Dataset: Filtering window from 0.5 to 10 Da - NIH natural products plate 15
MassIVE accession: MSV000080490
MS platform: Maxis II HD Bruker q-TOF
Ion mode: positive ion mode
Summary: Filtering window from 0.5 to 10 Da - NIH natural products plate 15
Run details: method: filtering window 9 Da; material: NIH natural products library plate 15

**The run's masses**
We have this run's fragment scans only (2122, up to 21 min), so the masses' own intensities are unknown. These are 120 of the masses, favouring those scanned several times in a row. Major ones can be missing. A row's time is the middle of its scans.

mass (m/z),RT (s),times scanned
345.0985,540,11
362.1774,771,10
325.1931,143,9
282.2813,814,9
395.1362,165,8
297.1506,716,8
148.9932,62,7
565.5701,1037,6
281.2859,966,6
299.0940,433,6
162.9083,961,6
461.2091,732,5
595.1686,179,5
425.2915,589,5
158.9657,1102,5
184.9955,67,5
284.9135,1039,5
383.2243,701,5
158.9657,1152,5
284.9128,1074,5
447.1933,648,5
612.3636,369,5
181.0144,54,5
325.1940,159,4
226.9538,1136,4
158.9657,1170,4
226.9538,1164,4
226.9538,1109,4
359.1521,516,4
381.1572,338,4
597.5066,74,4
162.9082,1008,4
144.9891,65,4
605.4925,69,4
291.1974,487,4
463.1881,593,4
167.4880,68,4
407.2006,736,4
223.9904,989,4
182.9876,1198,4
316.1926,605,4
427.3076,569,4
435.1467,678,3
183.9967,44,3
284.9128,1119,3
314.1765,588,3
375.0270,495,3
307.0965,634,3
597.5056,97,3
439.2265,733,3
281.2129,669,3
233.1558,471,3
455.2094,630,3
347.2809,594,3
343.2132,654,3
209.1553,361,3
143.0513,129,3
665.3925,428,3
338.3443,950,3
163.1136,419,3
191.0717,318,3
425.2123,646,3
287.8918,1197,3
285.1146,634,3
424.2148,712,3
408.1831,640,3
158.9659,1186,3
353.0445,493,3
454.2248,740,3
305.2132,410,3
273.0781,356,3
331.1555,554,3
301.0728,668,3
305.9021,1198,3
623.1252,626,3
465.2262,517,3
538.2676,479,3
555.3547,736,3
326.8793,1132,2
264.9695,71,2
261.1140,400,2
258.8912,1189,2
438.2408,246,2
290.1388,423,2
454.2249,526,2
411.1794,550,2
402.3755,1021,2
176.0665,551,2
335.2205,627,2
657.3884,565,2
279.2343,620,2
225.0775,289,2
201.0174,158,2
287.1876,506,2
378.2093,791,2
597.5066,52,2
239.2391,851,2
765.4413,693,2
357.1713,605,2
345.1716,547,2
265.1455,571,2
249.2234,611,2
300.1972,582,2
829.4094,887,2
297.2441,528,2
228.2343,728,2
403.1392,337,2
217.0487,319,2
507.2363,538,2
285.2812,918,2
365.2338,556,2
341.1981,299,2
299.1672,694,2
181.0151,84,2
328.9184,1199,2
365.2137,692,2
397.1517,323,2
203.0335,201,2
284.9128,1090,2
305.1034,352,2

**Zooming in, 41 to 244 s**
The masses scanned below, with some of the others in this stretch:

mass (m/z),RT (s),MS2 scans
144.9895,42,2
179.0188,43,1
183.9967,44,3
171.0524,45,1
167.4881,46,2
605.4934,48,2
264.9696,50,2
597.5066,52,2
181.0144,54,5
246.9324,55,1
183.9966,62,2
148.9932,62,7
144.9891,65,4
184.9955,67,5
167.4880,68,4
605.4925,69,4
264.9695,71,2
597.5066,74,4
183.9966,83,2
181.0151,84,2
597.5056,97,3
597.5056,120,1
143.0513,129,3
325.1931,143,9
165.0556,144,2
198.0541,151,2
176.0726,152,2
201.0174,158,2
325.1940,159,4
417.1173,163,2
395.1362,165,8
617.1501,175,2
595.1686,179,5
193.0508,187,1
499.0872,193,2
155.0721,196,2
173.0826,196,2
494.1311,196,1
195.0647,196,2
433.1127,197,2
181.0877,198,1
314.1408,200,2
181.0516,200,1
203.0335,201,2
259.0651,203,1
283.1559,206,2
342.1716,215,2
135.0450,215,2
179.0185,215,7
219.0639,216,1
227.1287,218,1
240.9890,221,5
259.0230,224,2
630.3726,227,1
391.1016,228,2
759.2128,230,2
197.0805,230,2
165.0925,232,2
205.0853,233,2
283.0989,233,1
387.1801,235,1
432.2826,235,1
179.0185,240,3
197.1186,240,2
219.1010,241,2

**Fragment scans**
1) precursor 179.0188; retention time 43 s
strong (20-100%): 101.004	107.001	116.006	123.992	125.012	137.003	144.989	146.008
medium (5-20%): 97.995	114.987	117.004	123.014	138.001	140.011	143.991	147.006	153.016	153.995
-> Ion formula probably C4H12NaO2S2+. Another ion of the same compound would help confirm this. Much of the strong signal is not assigned to this ion.

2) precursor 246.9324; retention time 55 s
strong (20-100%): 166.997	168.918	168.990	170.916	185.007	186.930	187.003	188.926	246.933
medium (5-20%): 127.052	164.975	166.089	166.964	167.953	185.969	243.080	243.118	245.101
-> Reads as inorganic or metal-containing ion. This scan alone may not settle the call. Confidence 0.78.

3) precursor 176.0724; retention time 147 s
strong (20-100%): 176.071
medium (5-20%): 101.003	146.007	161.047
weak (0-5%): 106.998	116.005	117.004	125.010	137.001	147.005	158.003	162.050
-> Ion formula probably C10H10NO2+. This scan alone may not settle the call.

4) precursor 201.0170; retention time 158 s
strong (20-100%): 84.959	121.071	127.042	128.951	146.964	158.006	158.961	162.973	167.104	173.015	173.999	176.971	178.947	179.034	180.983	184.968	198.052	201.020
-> No confident match or formula.

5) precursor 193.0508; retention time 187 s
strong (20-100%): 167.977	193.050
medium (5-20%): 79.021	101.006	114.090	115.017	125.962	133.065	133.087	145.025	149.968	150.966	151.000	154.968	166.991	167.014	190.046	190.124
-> Ion formula probably C10H9O4+.

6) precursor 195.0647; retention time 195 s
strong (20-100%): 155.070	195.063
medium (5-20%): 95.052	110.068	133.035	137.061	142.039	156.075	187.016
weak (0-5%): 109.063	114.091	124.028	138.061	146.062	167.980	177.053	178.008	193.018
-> Composition C8H12NaO4+; not identified further. Another ion of the same compound would help confirm this.

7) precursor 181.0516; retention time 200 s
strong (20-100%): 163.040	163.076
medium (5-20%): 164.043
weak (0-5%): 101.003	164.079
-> Ion formula probably C9H9O4+. This scan alone may not settle the call.

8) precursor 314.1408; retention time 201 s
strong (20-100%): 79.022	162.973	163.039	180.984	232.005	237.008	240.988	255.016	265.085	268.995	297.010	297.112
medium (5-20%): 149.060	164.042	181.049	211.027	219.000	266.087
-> Ion C18H20NO4+, likely [M+NH4]+ of C18H16O4; structure open. Much of the strong signal is not assigned to this ion.

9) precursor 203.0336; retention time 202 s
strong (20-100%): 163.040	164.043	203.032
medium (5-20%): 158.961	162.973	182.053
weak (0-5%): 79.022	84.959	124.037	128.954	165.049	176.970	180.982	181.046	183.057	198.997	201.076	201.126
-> [M+Na]+ of C9H8O4; a weak lead is Caffeic acid, O=C(O)C=Cc1ccc(O)c(O)c1 or something close to it.

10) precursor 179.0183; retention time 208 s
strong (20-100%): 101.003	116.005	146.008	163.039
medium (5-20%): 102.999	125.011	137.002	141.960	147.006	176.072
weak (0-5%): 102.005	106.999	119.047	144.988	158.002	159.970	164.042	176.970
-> Composition C4H12NaO2S2+; not identified further. This scan alone may not settle the call. Much of the strong signal is not assigned to this ion.

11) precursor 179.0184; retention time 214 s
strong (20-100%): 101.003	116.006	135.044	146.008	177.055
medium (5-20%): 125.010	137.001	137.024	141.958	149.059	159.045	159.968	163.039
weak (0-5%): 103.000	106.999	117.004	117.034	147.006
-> Composition C4H12NaO2S2+; not identified further. This scan alone may not settle the call.

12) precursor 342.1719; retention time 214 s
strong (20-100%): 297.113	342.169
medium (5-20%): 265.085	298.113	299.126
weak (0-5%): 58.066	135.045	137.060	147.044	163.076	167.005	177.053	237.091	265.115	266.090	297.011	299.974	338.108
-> Ion formula probably C20H24NO4+. This scan alone may not settle the call. Confidence 0.78.
Peaks:
137.060 C8H9O2+
147.044 C9H7O2+
163.076 C10H11O2+
237.091 C16H13O2+
265.085 C17H13O3+
297.113 C18H17O4+ (C2H7N lost)
342.169 C20H24NO4+ precursor

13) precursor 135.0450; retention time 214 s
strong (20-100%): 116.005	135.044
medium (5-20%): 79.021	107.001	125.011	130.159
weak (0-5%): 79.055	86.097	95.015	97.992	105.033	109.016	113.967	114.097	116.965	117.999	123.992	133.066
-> Unassigned.

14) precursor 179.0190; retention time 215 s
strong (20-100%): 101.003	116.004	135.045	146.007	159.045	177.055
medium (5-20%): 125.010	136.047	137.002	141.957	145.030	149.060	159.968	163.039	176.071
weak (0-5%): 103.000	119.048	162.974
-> Composition C4H12NaO2S2+; not identified further. This scan alone may not settle the call. Much of the strong signal is not assigned to this ion.

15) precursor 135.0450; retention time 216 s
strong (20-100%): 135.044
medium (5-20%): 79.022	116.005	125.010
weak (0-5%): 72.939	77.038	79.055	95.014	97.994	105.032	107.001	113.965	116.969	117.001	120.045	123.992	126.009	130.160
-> Ion formula probably C8H7O2+. The call may need more than this one scan.

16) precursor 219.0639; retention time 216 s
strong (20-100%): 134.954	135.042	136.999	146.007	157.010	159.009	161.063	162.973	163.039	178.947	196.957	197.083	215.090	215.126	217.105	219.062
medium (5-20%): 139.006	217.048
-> Ion formula probably C10H12NaO4+. Another ion of the same compound would help confirm this. Much of the strong signal is not assigned to this ion.

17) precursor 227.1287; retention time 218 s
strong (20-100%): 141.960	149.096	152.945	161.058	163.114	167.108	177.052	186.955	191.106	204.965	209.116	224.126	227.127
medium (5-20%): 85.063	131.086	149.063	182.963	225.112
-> Ion formula probably C12H19O4+. Much of the strong signal is not assigned to this ion.

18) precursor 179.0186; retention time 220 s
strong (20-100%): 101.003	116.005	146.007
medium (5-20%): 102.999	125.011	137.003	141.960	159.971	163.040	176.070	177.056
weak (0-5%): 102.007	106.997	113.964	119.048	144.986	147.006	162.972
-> Composition C4H12NaO2S2+; not identified further. This scan alone may not settle the call. Confidence 0.91.
Peaks:
101.003 C2H6NaOS+ (C2H6OS lost)

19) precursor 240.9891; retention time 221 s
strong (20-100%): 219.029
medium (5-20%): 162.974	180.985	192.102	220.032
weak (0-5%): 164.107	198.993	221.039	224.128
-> Reads as inorganic or metal-containing ion. This scan alone may not settle the call. Confidence 0.77.

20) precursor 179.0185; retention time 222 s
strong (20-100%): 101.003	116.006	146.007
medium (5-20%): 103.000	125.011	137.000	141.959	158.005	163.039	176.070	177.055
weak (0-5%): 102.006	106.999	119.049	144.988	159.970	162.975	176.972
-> Composition C4H12NaO2S2+; not identified further. This scan alone may not settle the call. Confidence 0.91.
Peaks:
101.003 C2H6NaOS+ (C2H6OS lost)

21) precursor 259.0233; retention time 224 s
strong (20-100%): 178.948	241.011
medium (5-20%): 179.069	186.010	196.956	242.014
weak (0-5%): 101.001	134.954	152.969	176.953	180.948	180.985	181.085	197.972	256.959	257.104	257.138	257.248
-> Neutral losses: H2O to 241.011. Ranked ion formulas (unconfirmed): C11H8NaO6+ 0.16; C8H12KO7+ 0.15; C6H12O9P+ 0.12.

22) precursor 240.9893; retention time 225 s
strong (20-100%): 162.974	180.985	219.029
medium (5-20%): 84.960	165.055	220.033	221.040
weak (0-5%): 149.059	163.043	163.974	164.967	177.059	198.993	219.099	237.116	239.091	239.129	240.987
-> Reads as inorganic or metal-containing ion. This scan alone may not settle the call. Confidence 0.78.

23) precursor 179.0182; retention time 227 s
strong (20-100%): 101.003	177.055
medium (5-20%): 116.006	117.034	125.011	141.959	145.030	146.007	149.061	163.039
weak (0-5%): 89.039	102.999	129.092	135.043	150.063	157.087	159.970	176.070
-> Composition C4H12NaO2S2+; not identified further. This scan alone may not settle the call. Much of the strong signal is not assigned to this ion.

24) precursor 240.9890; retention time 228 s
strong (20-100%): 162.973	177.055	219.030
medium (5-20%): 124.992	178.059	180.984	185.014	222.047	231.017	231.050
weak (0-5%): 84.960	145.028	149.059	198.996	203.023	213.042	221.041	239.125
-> Reads as inorganic or metal-containing ion. This scan alone may not settle the call. Confidence 0.78.

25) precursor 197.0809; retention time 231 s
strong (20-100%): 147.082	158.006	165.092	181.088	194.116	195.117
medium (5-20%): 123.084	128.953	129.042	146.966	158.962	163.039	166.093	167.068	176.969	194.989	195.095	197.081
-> Composition C10H13O4+; not identified further. This scan alone may not settle the call. Much of the strong signal is not assigned to this ion.

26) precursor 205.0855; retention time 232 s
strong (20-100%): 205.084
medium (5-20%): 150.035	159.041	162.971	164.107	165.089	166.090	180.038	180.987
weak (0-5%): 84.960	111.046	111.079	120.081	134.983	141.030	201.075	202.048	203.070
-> Unknown.

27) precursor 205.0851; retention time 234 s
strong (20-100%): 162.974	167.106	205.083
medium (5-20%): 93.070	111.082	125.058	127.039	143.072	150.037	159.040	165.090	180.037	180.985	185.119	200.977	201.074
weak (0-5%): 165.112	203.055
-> Low-mass fragments fit 127.039 C6H7O3+, 93.070 C7H9+.

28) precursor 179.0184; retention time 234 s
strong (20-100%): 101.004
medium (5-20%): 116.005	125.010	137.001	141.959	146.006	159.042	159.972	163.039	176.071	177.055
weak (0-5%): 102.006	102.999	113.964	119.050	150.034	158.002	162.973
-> Composition C4H12NaO2S2+; not identified further. This scan alone may not settle the call. Confidence 0.91.
Peaks:
101.004 C2H6NaOS+ (C2H6OS lost)
125.010 C3H9OS2+ (CH3NaO lost)

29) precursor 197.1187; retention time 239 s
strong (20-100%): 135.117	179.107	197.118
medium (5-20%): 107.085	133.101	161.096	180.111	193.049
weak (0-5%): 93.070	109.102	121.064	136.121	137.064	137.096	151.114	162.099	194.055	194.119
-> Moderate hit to Loliolide, CC1(C)CC(O)CC2(C)OC(=O)C=C12; C11H16O3 as [M+H]+. The formula is firmer than the structure.
Peaks:
93.070 C7H9+
107.085 C8H11+ (C3H6O3 lost)
109.102 C8H13+ (C3H4O3 lost)
121.064 C8H9O+ (C3H8O2 lost)
133.101 C10H13+ (CH2O2 + H2O lost)
135.117 C10H15+ (CH2O3 lost)
137.096 C9H13O+ (C2H4O2 lost)
161.096 C11H13O+ (2 H2O lost)
179.107 C11H15O2+ (H2O lost)
197.118 C11H17O3+ precursor

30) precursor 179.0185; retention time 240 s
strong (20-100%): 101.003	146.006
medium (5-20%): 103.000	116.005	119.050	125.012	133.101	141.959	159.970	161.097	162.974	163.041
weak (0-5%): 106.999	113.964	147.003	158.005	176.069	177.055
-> Composition C4H12NaO2S2+; not identified further. This scan alone may not settle the call. Confidence 0.91.
Peaks:
101.003 C2H6NaOS+ (C2H6OS lost)
106.999 C3H7S2+

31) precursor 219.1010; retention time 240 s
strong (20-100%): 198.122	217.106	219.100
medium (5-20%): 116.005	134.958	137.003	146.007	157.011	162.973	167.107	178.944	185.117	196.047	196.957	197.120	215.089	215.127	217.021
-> Comes out with scan 29, and together they fit one molecule, C11H16O3, as [M+H]+ there and [M+Na]+ here. The ion is then C11H16NaO3+.

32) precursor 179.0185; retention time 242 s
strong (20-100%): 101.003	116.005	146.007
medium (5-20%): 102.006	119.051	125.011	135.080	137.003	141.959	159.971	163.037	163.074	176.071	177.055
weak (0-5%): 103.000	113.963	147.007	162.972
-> Composition C4H12NaO2S2+; not identified further. This scan alone may not settle the call. Confidence 0.91.
Peaks:
101.003 C2H6NaOS+ (C2H6OS lost)

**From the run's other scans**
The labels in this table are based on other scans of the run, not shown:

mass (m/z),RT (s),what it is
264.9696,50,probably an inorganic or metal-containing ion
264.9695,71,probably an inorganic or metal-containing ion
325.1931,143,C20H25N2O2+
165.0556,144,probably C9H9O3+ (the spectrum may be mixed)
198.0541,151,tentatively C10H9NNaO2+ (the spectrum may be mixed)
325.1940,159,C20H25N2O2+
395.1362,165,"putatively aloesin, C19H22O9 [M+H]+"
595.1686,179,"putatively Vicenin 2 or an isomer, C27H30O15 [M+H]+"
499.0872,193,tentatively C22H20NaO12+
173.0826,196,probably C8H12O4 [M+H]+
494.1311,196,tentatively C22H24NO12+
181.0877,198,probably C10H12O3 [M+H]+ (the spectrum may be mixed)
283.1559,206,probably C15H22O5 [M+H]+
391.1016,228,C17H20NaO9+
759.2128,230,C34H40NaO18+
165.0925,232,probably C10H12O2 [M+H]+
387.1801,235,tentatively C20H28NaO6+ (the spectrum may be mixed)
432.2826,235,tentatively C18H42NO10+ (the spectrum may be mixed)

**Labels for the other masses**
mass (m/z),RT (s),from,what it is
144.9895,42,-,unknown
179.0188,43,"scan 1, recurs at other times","tentatively C4H12NaO2S2+ (the spectrum may be mixed) (perhaps background, or a peak's tail)"
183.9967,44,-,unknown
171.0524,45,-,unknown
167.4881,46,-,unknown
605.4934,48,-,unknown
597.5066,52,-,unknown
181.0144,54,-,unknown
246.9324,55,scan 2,probably an inorganic or metal-containing ion
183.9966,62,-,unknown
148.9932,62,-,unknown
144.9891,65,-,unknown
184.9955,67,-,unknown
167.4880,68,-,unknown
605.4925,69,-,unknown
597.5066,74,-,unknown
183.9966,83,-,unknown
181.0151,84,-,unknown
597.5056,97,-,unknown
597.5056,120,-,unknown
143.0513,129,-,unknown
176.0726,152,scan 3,tentatively C10H10NO2+
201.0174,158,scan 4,unknown
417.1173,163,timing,probably [M+Na]+ of the molecule that gives 395.1362 (putatively aloesin)
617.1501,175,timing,probably [M+Na]+ of the molecule that gives 595.1686 (putatively Vicenin 2 or an isomer)
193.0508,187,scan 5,tentatively C10H9O4+
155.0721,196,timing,probably [M+H-H2O]+ of the molecule that gives 173.0826 (C8H12O4)
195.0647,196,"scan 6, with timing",probably [M+Na]+ of the molecule that gives 173.0826 (C8H12O4)
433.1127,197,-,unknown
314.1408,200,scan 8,probably C18H16O4 [M+NH4]+ (the spectrum may be mixed)
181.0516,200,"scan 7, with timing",probably [M+H]+ of the molecule that gives 203.0335 (tentatively Caffeic acid or an isomer)
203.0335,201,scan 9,"tentatively Caffeic acid or an isomer, C9H8O4 [M+Na]+"
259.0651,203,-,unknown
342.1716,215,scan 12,tentatively C20H24NO4+
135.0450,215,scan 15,tentatively C8H7O2+
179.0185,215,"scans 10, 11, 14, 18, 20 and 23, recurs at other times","probably C4H12NaO2S2+ (the spectrum may be mixed) (perhaps background, or a peak's tail)"
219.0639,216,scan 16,tentatively C10H12NaO4+ (the spectrum may be mixed)
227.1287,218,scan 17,tentatively C12H19O4+ (the spectrum may be mixed)
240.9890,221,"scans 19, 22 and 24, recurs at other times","probably an inorganic or metal-containing ion (perhaps background, or a peak's tail)"
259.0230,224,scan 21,unknown
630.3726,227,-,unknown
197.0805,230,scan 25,probably C10H13O4+ (the spectrum may be mixed)
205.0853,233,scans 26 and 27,unknown
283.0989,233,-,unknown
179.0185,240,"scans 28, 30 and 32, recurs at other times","probably C4H12NaO2S2+ (perhaps background, or a peak's tail)"
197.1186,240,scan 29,"tentatively Loliolide or an isomer, C11H16O3 [M+H]+"
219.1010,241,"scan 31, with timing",probably [M+Na]+ of the molecule that gives 197.1186 (tentatively Loliolide or an isomer)

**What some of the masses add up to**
- At 165 s, 2 masses probably come from one molecule, putatively aloesin (C19H22O9): 395.1362 [M+H]+ and 417.1173 [M+Na]+.
- At 179 s, 2 masses probably come from one molecule, putatively Vicenin 2 or an isomer (C27H30O15): 595.1686 [M+H]+ and 617.1501 [M+Na]+.
- At 196 s, 3 masses probably come from one molecule, C8H12O4: 173.0826 [M+H]+, 195.0647 [M+Na]+ and 155.0721 [M+H-H2O]+.
- At 201 s, 2 masses probably come from one molecule, tentatively Caffeic acid or an isomer (C9H8O4): 203.0335 [M+Na]+ and 181.0516 [M+H]+.
- At 240 s, 2 masses probably come from one molecule, tentatively Loliolide or an isomer (C11H16O3): 197.1186 [M+H]+ and 219.1010 [M+Na]+.